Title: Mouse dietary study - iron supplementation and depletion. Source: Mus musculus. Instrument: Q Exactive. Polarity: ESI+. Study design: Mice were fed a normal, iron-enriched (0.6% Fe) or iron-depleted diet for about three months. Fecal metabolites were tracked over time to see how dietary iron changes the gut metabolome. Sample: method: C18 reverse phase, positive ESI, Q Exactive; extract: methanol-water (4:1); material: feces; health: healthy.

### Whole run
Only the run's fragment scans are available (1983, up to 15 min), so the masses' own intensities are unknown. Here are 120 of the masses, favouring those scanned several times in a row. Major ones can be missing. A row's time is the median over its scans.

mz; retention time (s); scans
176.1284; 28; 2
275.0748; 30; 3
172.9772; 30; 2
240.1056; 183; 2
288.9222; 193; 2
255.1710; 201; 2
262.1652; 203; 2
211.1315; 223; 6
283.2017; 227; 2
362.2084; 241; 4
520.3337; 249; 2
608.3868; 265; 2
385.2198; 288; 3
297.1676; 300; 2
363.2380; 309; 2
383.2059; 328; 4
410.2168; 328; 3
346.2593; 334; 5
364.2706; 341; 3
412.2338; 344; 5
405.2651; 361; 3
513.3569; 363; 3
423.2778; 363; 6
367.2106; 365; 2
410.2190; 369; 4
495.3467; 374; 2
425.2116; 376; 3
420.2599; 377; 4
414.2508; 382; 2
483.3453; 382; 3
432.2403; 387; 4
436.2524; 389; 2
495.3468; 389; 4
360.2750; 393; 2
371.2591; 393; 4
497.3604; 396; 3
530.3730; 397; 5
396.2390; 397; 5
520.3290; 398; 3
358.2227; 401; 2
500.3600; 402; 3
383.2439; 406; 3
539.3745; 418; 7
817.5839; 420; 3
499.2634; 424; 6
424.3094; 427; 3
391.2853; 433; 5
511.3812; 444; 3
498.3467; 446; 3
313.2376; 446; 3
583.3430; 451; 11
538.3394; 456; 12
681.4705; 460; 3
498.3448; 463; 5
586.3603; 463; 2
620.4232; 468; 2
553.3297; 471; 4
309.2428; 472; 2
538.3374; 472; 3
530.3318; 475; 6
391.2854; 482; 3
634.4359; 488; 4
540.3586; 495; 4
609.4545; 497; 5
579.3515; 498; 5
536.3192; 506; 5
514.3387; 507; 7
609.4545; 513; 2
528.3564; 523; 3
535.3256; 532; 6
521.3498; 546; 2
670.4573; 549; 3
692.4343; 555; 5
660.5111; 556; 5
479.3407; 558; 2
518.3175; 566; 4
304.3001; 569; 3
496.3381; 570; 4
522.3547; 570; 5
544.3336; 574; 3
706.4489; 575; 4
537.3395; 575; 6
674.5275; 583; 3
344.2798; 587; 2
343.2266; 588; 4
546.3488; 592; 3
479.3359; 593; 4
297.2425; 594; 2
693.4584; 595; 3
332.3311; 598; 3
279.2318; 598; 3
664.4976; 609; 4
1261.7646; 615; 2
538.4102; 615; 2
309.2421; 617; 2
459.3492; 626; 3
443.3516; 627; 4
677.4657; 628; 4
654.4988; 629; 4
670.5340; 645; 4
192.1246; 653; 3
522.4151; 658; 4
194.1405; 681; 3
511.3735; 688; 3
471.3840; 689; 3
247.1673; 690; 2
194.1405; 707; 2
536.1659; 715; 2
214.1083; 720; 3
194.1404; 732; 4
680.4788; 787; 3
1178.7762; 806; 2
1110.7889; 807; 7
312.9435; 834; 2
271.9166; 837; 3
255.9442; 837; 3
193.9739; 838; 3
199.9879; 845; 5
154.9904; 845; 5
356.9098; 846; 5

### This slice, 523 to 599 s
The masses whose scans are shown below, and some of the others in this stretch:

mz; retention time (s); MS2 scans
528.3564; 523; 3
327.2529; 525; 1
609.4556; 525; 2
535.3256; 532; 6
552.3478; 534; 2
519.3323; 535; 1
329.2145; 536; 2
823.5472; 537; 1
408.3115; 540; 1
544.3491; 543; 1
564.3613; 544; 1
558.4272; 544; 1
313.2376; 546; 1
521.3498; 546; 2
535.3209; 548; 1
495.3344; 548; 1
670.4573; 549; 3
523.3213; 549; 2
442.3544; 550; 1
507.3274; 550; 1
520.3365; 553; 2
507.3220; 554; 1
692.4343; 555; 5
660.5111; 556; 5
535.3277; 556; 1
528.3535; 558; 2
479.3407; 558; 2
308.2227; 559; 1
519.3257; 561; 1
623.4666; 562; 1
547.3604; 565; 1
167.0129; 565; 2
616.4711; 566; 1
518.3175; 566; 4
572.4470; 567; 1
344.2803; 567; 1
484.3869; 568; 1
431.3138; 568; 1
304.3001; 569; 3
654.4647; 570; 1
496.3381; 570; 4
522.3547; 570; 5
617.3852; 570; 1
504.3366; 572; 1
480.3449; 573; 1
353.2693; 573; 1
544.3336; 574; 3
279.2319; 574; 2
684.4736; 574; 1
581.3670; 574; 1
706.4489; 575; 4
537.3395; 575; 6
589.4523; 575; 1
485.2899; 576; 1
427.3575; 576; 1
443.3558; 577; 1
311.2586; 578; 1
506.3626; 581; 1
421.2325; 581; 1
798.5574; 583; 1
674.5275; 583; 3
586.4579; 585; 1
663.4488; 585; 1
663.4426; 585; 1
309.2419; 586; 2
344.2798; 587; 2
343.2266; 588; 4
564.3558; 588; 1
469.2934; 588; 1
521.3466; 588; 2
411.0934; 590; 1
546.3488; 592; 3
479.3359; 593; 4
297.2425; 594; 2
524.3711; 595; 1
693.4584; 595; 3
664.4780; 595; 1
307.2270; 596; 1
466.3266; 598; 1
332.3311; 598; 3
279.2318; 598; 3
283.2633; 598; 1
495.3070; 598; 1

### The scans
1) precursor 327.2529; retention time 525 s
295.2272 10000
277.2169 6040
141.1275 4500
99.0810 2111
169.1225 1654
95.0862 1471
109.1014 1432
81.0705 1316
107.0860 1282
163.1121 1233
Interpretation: Ion C19H35O4+, likely [M+H]+ of C19H34O4; structure open. Confidence 0.95. Likely class: Fatty Acyls.
Assigned peaks: 81.0705 = C6H9+ | 95.0862 = C7H11+ | 99.0810 = C6H11O+ | 107.0860 = C8H11+ | 109.1014 = C8H13+ | 141.1275 = C9H17O+ loss of C10H18O3 | 163.1121 = C11H15O+ | 169.1225 = C10H17O2+ loss of C9H18O2 | 277.2169 = C18H29O2+ | 295.2272 = C18H31O3+ loss of CH4O
Chance of each structure for C19H34O4 [M+H]+: CCCCCC(=O)CCCC(=O)CCCCCCCC(=O)OC (in silico), p=0.12 | other, p=0.88

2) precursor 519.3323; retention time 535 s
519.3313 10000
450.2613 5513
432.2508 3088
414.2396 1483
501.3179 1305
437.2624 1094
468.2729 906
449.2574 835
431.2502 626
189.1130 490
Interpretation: Ion C30H47O7+; neutral C30H46O7, RDBE 8; structure open.
Assigned peaks: 189.1130 = C9H17O4+ | 414.2396 = C25H34O5+• | 432.2508 = C25H36O6+• | 449.2574 = C25H37O7+ loss of C5H10 | 450.2613 = C25H38O7+• | 519.3313 = C30H47O7+ (precursor)

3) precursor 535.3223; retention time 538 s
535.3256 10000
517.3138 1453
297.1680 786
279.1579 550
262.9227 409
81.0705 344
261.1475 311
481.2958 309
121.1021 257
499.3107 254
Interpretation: Ion C28H48NaO8+, likely [M+Na]+ of C28H48O8; structure open. This scan alone may not settle the call. Confidence 0.79.
Assigned peaks: 81.0705 = C6H9+ | 121.1021 = C9H13+ | 261.1475 = C14H22NaO3+ | 279.1579 = C14H24NaO4+ | 297.1680 = C14H26NaO5+ | 517.3138 = C28H46NaO7+ loss of H2O | 535.3256 = C28H48NaO8+ (precursor)

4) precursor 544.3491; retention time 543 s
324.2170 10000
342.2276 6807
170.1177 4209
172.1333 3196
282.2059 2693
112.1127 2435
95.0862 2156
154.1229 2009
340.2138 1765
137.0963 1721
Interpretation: Ion C28H50NO9+, likely [M+H]+ of C28H49NO9; structure open. Confidence 0.81.
Assigned peaks: 95.0862 = C7H11+ | 112.1127 = C7H14N+ | 137.0963 = C9H13O+ | 154.1229 = C9H16NO+ | 170.1177 = C9H16NO2+ | 172.1333 = C9H18NO2+ | 282.2059 = C16H28NO3+ | 324.2170 = C18H30NO4+ | 340.2138 = C18H30NO5+ | 342.2276 = C18H32NO5+

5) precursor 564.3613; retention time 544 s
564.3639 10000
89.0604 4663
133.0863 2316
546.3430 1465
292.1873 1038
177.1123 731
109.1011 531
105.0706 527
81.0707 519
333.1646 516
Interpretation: Tentatively dodecaethylene glycol, OCCOCCOCCOCCOCCOCCOCCOCCOCCOCCOCCOCCO (C24H50O13, [M+NH4]+). Confidence 0.70. Likely class: Organooxygen compounds.
Assigned peaks: 81.0707 = C6H9+ | 89.0604 = C4H9O2+ | 105.0706 = C8H9+ | 109.1011 = C8H13+ | 133.0863 = C6H13O3+ | 177.1123 = C8H17O4+ | 564.3639 = C24H54NO13+ (precursor)
Chance of each structure for C24H50O13 [M+NH4]+: dodecaethylene glycol, OCCOCCOCCOCCOCCOCCOCCOCCOCCOCCOCCOCCO, p=0.70 | COC(COCCOCCOCCOCCOCCOCCOCCOCCOCCOCCO)OC, p=0.03 | other, p=0.27

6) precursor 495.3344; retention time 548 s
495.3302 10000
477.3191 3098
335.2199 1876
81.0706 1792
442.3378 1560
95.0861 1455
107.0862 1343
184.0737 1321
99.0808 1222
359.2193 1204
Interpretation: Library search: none. No confident formula. By mass alone: 107.0862 C8H11+, 95.0861 C7H11+, 81.0706 C6H9+.

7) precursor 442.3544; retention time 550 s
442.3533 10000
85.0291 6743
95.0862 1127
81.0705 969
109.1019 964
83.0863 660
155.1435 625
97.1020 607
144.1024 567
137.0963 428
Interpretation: Lipid: CAR 18:1;O (C25H47NO5, [M+H]+).
Assigned peaks: 81.0705 = C6H9+ | 83.0863 = C6H11+ | 85.0291 = C4H5O2+ | 95.0862 = C7H11+ | 97.1020 = C7H13+ | 109.1019 = C8H13+ | 137.0963 = C9H13O+ | 144.1024 = C7H14NO2+ | 155.1435 = C10H19O+ | 442.3533 = C25H48NO5+ (precursor)

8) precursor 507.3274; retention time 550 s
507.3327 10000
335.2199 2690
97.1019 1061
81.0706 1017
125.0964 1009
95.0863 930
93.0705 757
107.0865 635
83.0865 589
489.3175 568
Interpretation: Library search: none. Ranked ion formulas (unconfirmed): C24H47N2O9+ 0.64. The first would be C24H46N2O9 as [M+H]+. Assuming C24H47N2O9+: assigned ions: 489.3175 C24H45N2O8+, 335.2199 C15H31N2O6+, 125.0964 C8H13O+, 107.0865 C8H11+, 97.1019 C7H13+, 95.0863 C7H11+, 93.0705 C7H9+, 83.0865 C6H11+, 81.0706 C6H9+. Mass differences fit H2O to 489.3175.

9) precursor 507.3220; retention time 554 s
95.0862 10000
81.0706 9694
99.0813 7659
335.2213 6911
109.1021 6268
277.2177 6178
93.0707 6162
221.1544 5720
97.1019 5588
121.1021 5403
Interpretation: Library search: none. Ranked ion formulas (unconfirmed): C31H43N2O4+ 0.21. By mass alone: 121.1021 C9H13+, 109.1021 C8H13+, 99.0813 C6H11O+, 97.1019 C7H13+, 95.0862 C7H11+, 93.0707 C7H9+, 81.0706 C6H9+.

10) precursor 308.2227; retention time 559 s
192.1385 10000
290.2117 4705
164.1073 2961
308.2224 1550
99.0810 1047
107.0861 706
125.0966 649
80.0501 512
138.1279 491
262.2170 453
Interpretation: Ion C18H30NO3+, likely [M+H]+ of C18H29NO3; structure open. Confidence 0.97.
Assigned peaks: 80.0501 = C5H6N+ | 99.0810 = C6H11O+ | 107.0861 = C8H11+ | 125.0966 = C8H13O+ loss of C10H17NO2 | 138.1279 = C9H16N+ loss of C9H14O3 | 164.1073 = C10H14NO+ loss of C8H16O2 | 192.1385 = C12H18NO+ loss of C6H12O2 | 262.2170 = C17H28NO+ loss of CH2O2 | 290.2117 = C18H28NO2+ loss of H2O | 308.2224 = C18H30NO3+ (precursor)
Chance of each structure for C18H29NO3 [M+H]+: CCCCCc1ccc(C(=O)CCCCCCCC(=O)O)[nH]1 (in silico), p=0.18 | other, p=0.82

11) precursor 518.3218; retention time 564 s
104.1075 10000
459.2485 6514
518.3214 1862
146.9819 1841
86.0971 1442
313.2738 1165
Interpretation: Lipid LPC 16:0 (C24H50NO7P, [M+Na]+), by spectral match. Compound class: lysophosphatidylcholine.
Assigned peaks: 86.0971 = C5H12N+ | 104.1075 = C5H14NO+ | 146.9819 = C2H5NaO4P+ | 313.2738 = C19H37O3+ | 459.2485 = C21H41NaO7P+ loss of C3H9N | 518.3214 = C24H50NNaO7P+ (precursor)

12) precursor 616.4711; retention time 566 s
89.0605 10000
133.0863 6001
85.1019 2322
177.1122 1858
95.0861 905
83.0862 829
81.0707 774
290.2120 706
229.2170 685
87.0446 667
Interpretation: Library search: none. No confident formula. By mass alone: 95.0861 C7H11+, 89.0605 C4H9O2+, 87.0446 C4H7O2+, 85.1019 C6H13+, 83.0862 C6H11+, 81.0707 C6H9+. Commonly read as 89.0605 (polyethylene glycol unit), though other structures fit.

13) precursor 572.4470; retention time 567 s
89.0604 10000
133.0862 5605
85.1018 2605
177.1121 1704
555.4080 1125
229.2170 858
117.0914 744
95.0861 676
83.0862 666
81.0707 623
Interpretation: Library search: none. No confident formula. By mass alone: 95.0861 C7H11+, 89.0604 C4H9O2+, 85.1018 C6H13+, 83.0862 C6H11+, 81.0707 C6H9+. Commonly read as 89.0604 (polyethylene glycol unit), though other structures fit.

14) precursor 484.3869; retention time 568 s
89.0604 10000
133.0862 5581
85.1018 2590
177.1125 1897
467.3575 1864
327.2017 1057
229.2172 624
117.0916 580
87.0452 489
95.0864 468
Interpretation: Ion C24H54NO8+, likely [M+NH4]+ of C24H50O8; structure open. Confidence 0.98. Likely class: Organooxygen compounds.
Assigned peaks: 85.1018 = C6H13+ | 87.0452 = C4H7O2+ | 89.0604 = C4H9O2+ | 95.0864 = C7H11+ | 117.0916 = C6H13O2+ | 133.0862 = C6H13O3+ | 177.1125 = C8H17O4+ | 229.2172 = C14H29O2+ | 327.2017 = C14H31O8+ loss of C10H23N | 467.3575 = C24H51O8+ loss of NH3
Chance of each structure for C24H50O8 [M+NH4]+: CCCCCCCCCCOCCOCCOCCOCCOCCOCCOCCO, p=0.50 | other, p=0.50

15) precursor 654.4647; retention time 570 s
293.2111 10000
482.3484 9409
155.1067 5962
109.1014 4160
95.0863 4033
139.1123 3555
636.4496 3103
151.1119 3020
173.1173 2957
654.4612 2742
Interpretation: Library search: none. No confident formula. By mass alone: 109.1014 C8H13+, 95.0863 C7H11+.

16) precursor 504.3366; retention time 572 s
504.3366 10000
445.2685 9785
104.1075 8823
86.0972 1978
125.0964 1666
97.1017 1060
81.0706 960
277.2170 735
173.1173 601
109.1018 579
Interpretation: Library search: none. No confident formula. By mass alone: 109.1018 C8H13+, 104.1075 C5H14NO+, 97.1017 C7H13+, 86.0972 C5H12N+, 81.0706 C6H9+. Commonly read as 104.1075 (choline), 86.0972 (leucine or isoleucine immonium), though other structures fit.

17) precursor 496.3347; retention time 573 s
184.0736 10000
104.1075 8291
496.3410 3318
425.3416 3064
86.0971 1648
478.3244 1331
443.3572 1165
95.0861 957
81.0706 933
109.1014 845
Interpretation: Elutes with scan 11, and together they fit one molecule, C24H50NO7P, as [M+Na]+ there and [M+H]+ here. Going by this scan only: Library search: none. No confident formula. Mass differences fit H2O to 478.3244. By mass alone: 109.1014 C8H13+, 104.1075 C5H14NO+, 95.0861 C7H11+, 86.0971 C5H12N+, 81.0706 C6H9+. Commonly read as 104.1075 (choline), though other structures fit.

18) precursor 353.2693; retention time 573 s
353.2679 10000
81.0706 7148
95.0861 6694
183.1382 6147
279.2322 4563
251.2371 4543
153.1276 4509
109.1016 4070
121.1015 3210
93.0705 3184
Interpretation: Ion formula C21H37O4+; adduct and structure open. Confidence 1.00.
Assigned peaks: 81.0706 = C6H9+ | 93.0705 = C7H9+ | 95.0861 = C7H11+ | 109.1016 = C8H13+ | 121.1015 = C9H13+ | 153.1276 = C10H17O+ | 183.1382 = C11H19O2+ loss of C10H18O2 | 251.2371 = C17H31O+ loss of C4H6O3 | 279.2322 = C18H31O2+ loss of C3H6O2 | 353.2679 = C21H37O4+ (precursor)

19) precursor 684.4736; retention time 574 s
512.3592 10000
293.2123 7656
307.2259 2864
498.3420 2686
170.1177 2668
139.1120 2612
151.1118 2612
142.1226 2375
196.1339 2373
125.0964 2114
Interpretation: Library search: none. No confident formula.

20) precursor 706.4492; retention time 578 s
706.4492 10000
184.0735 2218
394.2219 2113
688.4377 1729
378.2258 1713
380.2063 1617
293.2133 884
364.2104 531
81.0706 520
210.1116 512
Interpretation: Precursor ion composition C39H65NO8P+; no structure assigned.
Assigned peaks: 81.0706 = C6H9+ | 184.0735 = C5H15NO4P+ | 293.2133 = C18H29O3+ | 688.4377 = C39H63NO7P+ loss of H2O | 706.4492 = C39H65NO8P+ (precursor)

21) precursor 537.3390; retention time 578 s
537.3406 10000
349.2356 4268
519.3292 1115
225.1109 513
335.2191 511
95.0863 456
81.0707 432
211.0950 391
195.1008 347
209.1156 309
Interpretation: Best ion formula, uncertain: C28H50NaO8+. Confidence 0.71.
Assigned peaks: 81.0707 = C6H9+ | 95.0863 = C7H11+ | 195.1008 = C9H16NaO3+ | 209.1156 = C10H18NaO3+ | 211.0950 = C9H16NaO4+ | 225.1109 = C10H18NaO4+ | 335.2191 = C18H32NaO4+ | 349.2356 = C19H34NaO4+ loss of C9H16O4 | 519.3292 = C28H48NaO7+ loss of H2O | 537.3406 = C28H50NaO8+ (precursor)

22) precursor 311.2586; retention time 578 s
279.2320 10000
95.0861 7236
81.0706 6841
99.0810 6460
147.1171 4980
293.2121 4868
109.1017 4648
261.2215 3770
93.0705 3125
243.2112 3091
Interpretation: A weak lead: FA 18:2;O methyl ester, C19H34O3, [M+H]+. Confidence 0.52.
Assigned peaks: 81.0706 = C6H9+ | 93.0705 = C7H9+ | 95.0861 = C7H11+ | 99.0810 = C6H11O+ | 109.1017 = C8H13+ | 147.1171 = C11H15+ | 243.2112 = C18H27+ | 261.2215 = C18H29O+ | 279.2320 = C18H31O2+ loss of CH4O

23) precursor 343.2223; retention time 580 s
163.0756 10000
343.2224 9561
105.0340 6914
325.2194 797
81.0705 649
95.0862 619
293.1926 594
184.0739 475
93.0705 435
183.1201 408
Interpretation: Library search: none. Ranked ion formulas (unconfirmed): C17H31N2O5+ 0.14. By mass alone: 95.0862 C7H11+, 81.0705 C6H9+.

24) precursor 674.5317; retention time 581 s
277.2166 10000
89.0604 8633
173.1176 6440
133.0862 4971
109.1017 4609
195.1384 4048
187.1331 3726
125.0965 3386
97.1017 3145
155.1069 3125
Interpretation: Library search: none. No confident formula. By mass alone: 109.1017 C8H13+, 97.1017 C7H13+, 89.0604 C4H9O2+. Commonly read as 89.0604 (polyethylene glycol unit), though other structures fit.

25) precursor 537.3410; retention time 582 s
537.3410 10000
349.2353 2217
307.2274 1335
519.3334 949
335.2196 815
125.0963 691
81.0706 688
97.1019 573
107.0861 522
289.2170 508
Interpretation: Best ion formula, uncertain: C28H50NaO8+. This scan alone may not settle the call. Confidence 0.69.
Assigned peaks: 81.0706 = C6H9+ | 97.1019 = C7H13+ | 107.0861 = C8H11+ | 125.0963 = C8H13O+ | 289.2170 = C19H29O2+ | 335.2196 = C18H32NaO4+ | 349.2353 = C19H34NaO4+ loss of C9H16O4 | 519.3334 = C28H48NaO7+ loss of H2O | 537.3410 = C28H50NaO8+ (precursor)

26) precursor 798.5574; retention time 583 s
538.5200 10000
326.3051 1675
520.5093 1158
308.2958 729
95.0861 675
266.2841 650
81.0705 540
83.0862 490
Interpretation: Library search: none. No confident formula. By mass alone: 95.0861 C7H11+, 81.0705 C6H9+.

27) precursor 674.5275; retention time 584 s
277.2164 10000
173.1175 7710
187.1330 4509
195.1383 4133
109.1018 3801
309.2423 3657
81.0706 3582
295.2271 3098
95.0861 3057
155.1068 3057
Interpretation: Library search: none. Ranked ion formulas (unconfirmed): C41H73NO4P+ 0.23. By mass alone: 109.1018 C8H13+, 95.0861 C7H11+, 81.0706 C6H9+.

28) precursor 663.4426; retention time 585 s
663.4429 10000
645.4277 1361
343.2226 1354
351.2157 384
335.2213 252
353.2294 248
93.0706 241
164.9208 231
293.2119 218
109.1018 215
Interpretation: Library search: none. No confident formula. By mass alone: 109.1018 C8H13+, 93.0706 C7H9+.

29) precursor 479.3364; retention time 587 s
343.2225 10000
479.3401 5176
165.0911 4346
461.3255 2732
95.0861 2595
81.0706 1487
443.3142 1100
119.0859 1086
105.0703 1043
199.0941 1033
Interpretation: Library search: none. No confident formula. Mass differences fit H2O to 461.3255. By mass alone: 119.0859 C9H11+, 105.0703 C8H9+, 95.0861 C7H11+, 81.0706 C6H9+.

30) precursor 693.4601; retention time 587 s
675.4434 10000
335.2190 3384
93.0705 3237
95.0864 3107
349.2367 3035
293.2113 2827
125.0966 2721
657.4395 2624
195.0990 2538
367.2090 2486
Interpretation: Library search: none. No confident formula. Mass differences fit 2 H2O to 657.4395. By mass alone: 95.0864 C7H11+, 93.0705 C7H9+.

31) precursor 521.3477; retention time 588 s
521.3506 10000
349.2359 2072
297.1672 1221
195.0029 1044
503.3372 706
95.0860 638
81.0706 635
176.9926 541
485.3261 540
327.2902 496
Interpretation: Best ion formula, uncertain: C28H50NaO7+. This scan alone may not settle the call. Confidence 0.61.
Assigned peaks: 81.0706 = C6H9+ | 95.0860 = C7H11+ | 297.1672 = C14H26NaO5+ | 327.2902 = C20H39O3+ loss of C8H11NaO4 | 349.2359 = C19H34NaO4+ loss of C9H16O3 | 503.3372 = C28H48NaO6+ loss of H2O | 521.3506 = C28H50NaO7+ (precursor)

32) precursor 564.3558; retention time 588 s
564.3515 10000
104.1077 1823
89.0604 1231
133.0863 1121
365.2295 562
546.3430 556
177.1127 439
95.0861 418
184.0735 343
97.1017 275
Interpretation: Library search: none. No confident formula. By mass alone: 104.1077 C5H14NO+, 97.1017 C7H13+, 95.0861 C7H11+, 89.0604 C4H9O2+. Commonly read as 104.1077 (choline), 89.0604 (polyethylene glycol unit), though other structures fit.

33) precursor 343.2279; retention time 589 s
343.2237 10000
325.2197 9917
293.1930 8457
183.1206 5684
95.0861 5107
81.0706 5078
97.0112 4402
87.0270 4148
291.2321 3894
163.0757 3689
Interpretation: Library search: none. Ranked ion formulas (unconfirmed): C17H36NaO3S+ 0.17. Mass differences fit H2O to 325.2197. By mass alone: 95.0861 C7H11+, 81.0706 C6H9+.

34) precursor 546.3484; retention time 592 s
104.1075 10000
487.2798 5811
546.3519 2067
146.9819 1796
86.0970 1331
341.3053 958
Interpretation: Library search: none. No confident formula. By mass alone: 104.1075 C5H14NO+, 86.0970 C5H12N+. Commonly read as 104.1075 (choline), though other structures fit.

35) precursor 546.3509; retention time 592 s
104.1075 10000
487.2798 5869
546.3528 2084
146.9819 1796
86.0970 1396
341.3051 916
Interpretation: Ion C26H54NNaO7P+, likely [M+Na]+ of C26H54NO7P; structure open. Confidence 0.86. Likely class: Glycerophospholipids. This scan alone may not settle the call.
Assigned peaks: 86.0970 = C5H12N+ | 104.1075 = C5H14NO+ | 146.9819 = C2H5NaO4P+ | 341.3051 = C21H41O3+ | 487.2798 = C23H45NaO7P+ loss of C3H9N | 546.3528 = C26H54NNaO7P+ (precursor)

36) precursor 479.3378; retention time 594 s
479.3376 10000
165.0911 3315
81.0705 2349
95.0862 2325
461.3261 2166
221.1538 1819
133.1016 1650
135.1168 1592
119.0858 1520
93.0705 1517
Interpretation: The ion is best explained as C28H47O6+.
Assigned peaks: 81.0705 = C6H9+ | 93.0705 = C7H9+ | 95.0862 = C7H11+ | 119.0858 = C9H11+ | 133.1016 = C10H13+ | 135.1168 = C10H15+ | 165.0911 = C10H13O2+ | 221.1538 = C14H21O2+ | 461.3261 = C28H45O5+ loss of H2O | 479.3376 = C28H47O6+ (precursor)

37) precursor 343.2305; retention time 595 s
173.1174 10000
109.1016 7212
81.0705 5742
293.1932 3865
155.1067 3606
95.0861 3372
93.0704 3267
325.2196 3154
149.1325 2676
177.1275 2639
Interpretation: Best ion formula, uncertain: C19H35O3S+. Confidence 0.54.
Assigned peaks: 81.0705 = C6H9+ | 93.0704 = C7H9+ | 95.0861 = C7H11+ | 109.1016 = C8H13+ | 149.1325 = C11H17+ loss of C8H18O3S | 155.1067 = C9H15O2+ loss of C10H20OS | 173.1174 = C9H17O3+ loss of C10H18S | 177.1275 = C12H17O+ | 293.1932 = C18H29OS+ | 325.2196 = C19H33O2S+ loss of H2O

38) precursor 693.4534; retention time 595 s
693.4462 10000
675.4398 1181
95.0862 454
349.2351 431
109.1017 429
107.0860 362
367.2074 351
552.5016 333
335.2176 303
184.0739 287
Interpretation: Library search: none. No confident formula. By mass alone: 109.1017 C8H13+, 107.0860 C8H11+, 95.0862 C7H11+.

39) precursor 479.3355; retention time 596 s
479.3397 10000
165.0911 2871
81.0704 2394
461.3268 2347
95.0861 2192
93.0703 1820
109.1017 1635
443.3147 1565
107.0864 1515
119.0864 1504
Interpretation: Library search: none. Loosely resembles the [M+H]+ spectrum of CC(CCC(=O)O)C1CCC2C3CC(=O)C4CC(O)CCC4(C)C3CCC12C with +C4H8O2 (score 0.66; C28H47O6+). Ranked ion formulas (unconfirmed): C28H47O6+ 0.83; C26H48NaO6+ 0.11. Assuming C28H47O6+: assigned product ions: 461.3268 C28H45O5+, 165.0911 C10H13O2+, 119.0864 C9H11+, 109.1017 C8H13+, 107.0864 C8H11+, 95.0861 C7H11+, 93.0703 C7H9+, 81.0704 C6H9+. Mass differences fit H2O to 461.3268, 2 H2O to 443.3147.

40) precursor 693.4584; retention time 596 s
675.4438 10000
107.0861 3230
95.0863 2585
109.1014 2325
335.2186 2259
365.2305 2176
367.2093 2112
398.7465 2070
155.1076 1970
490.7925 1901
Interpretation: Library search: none. No confident formula. By mass alone: 155.1076 C9H15O2+, 109.1014 C8H13+, 107.0861 C8H11+, 95.0863 C7H11+.

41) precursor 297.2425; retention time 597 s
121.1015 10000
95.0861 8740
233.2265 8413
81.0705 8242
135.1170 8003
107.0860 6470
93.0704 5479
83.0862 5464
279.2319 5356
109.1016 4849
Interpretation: Ion formula C18H33O3+; adduct and structure open. Confidence 1.00.
Assigned peaks: 81.0705 = C6H9+ | 83.0862 = C6H11+ | 93.0704 = C7H9+ | 95.0861 = C7H11+ | 107.0860 = C8H11+ loss of C10H22O3 | 109.1016 = C8H13+ loss of C10H20O3 | 121.1015 = C9H13+ loss of C9H20O3 | 135.1170 = C10H15+ loss of C8H18O3 | 233.2265 = C17H29+ loss of CH2O2 + H2O | 279.2319 = C18H31O2+ loss of H2O

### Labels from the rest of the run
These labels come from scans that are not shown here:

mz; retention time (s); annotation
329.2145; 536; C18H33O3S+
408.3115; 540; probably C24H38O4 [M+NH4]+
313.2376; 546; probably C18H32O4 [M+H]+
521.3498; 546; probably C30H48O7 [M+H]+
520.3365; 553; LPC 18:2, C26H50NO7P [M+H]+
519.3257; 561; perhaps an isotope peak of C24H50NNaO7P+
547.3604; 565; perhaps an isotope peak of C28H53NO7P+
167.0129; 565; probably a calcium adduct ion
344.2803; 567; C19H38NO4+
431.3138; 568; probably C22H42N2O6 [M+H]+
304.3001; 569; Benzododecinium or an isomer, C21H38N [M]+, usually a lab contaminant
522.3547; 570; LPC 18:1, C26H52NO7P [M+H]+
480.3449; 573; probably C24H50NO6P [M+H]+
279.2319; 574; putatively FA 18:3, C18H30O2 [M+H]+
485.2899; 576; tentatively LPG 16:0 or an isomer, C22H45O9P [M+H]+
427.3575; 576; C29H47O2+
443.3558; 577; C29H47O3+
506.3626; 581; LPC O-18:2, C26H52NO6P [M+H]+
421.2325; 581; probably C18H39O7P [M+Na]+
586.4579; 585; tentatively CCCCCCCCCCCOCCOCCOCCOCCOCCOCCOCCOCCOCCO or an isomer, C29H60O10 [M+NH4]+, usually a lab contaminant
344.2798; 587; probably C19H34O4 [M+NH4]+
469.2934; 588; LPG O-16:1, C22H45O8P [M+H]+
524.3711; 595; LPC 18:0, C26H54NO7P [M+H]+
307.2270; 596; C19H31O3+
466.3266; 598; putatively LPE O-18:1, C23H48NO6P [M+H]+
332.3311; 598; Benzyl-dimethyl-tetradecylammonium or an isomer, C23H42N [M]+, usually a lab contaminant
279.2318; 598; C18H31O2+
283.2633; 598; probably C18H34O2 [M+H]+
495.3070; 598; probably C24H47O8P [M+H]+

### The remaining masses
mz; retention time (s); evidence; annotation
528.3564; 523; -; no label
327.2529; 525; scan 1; probably C19H34O4 [M+H]+
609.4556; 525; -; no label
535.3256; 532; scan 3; probably C28H48O8 [M+Na]+
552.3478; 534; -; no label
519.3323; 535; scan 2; C30H47O7+
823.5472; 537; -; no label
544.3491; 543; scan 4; probably C28H49NO9 [M+H]+
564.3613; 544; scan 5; tentatively dodecaethylene glycol, C24H50O13 [M+NH4]+, usually a lab contaminant
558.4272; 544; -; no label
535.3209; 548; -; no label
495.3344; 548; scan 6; no label
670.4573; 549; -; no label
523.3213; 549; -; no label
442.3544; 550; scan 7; CAR 18:1;O, C25H47NO5 [M+H]+
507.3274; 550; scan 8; no label
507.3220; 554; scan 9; no label
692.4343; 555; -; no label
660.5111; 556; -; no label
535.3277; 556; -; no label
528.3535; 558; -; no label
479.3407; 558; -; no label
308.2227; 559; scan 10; probably C18H29NO3 [M+H]+
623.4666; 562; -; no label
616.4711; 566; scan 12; no label
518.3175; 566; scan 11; putatively LPC 16:0, C24H50NO7P [M+Na]+
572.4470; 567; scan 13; no label
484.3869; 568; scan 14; probably C24H50O8 [M+NH4]+
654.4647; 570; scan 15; no label
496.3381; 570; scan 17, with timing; probably [M+H]+ of the molecule that gives 518.3175 (putatively LPC 16:0)
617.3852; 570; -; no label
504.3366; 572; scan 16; no label
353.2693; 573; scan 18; C21H37O4+
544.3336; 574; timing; probably [M+Na]+ of the molecule that gives 522.3547 (LPC 18:1)
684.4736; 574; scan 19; no label
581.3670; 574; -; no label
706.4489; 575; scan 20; C39H65NO8P+
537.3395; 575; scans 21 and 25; tentatively C28H50NaO8+
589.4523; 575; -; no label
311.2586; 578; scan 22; tentatively FA 18:2;O methyl ester, C19H34O3 [M+H]+
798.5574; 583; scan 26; no label
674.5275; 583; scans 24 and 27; no label
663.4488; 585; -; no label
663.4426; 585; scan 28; no label
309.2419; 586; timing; probably [M+H-H2O]+ of the molecule that gives 344.2798 (C19H34O4)
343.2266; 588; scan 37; tentatively C19H35O3S+
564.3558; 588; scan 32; no label
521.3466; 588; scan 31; tentatively C28H50NaO7+
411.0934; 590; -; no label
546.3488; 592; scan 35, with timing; probably [M+Na]+ of the molecule that gives 524.3711 (LPC 18:0)
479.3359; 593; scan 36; C28H47O6+
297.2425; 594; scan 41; C18H33O3+
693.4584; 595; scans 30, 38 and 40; no label
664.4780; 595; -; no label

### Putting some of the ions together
- At 566 s, 2 masses probably come from one molecule, putatively LPC 16:0 (C24H50NO7P): 518.3175 [M+Na]+ and 496.3381 [M+H]+.
- At 570 s, 2 masses probably come from one molecule, LPC 18:1 (C26H52NO7P): 522.3547 [M+H]+ and 544.3336 [M+Na]+.
- At 587 s, 2 masses probably come from one molecule, C19H34O4: 344.2798 [M+NH4]+ and 309.2419 [M+H-H2O]+.
- At 595 s, 2 masses probably come from one molecule, LPC 18:0 (C26H54NO7P): 524.3711 [M+H]+ and 546.3488 [M+Na]+.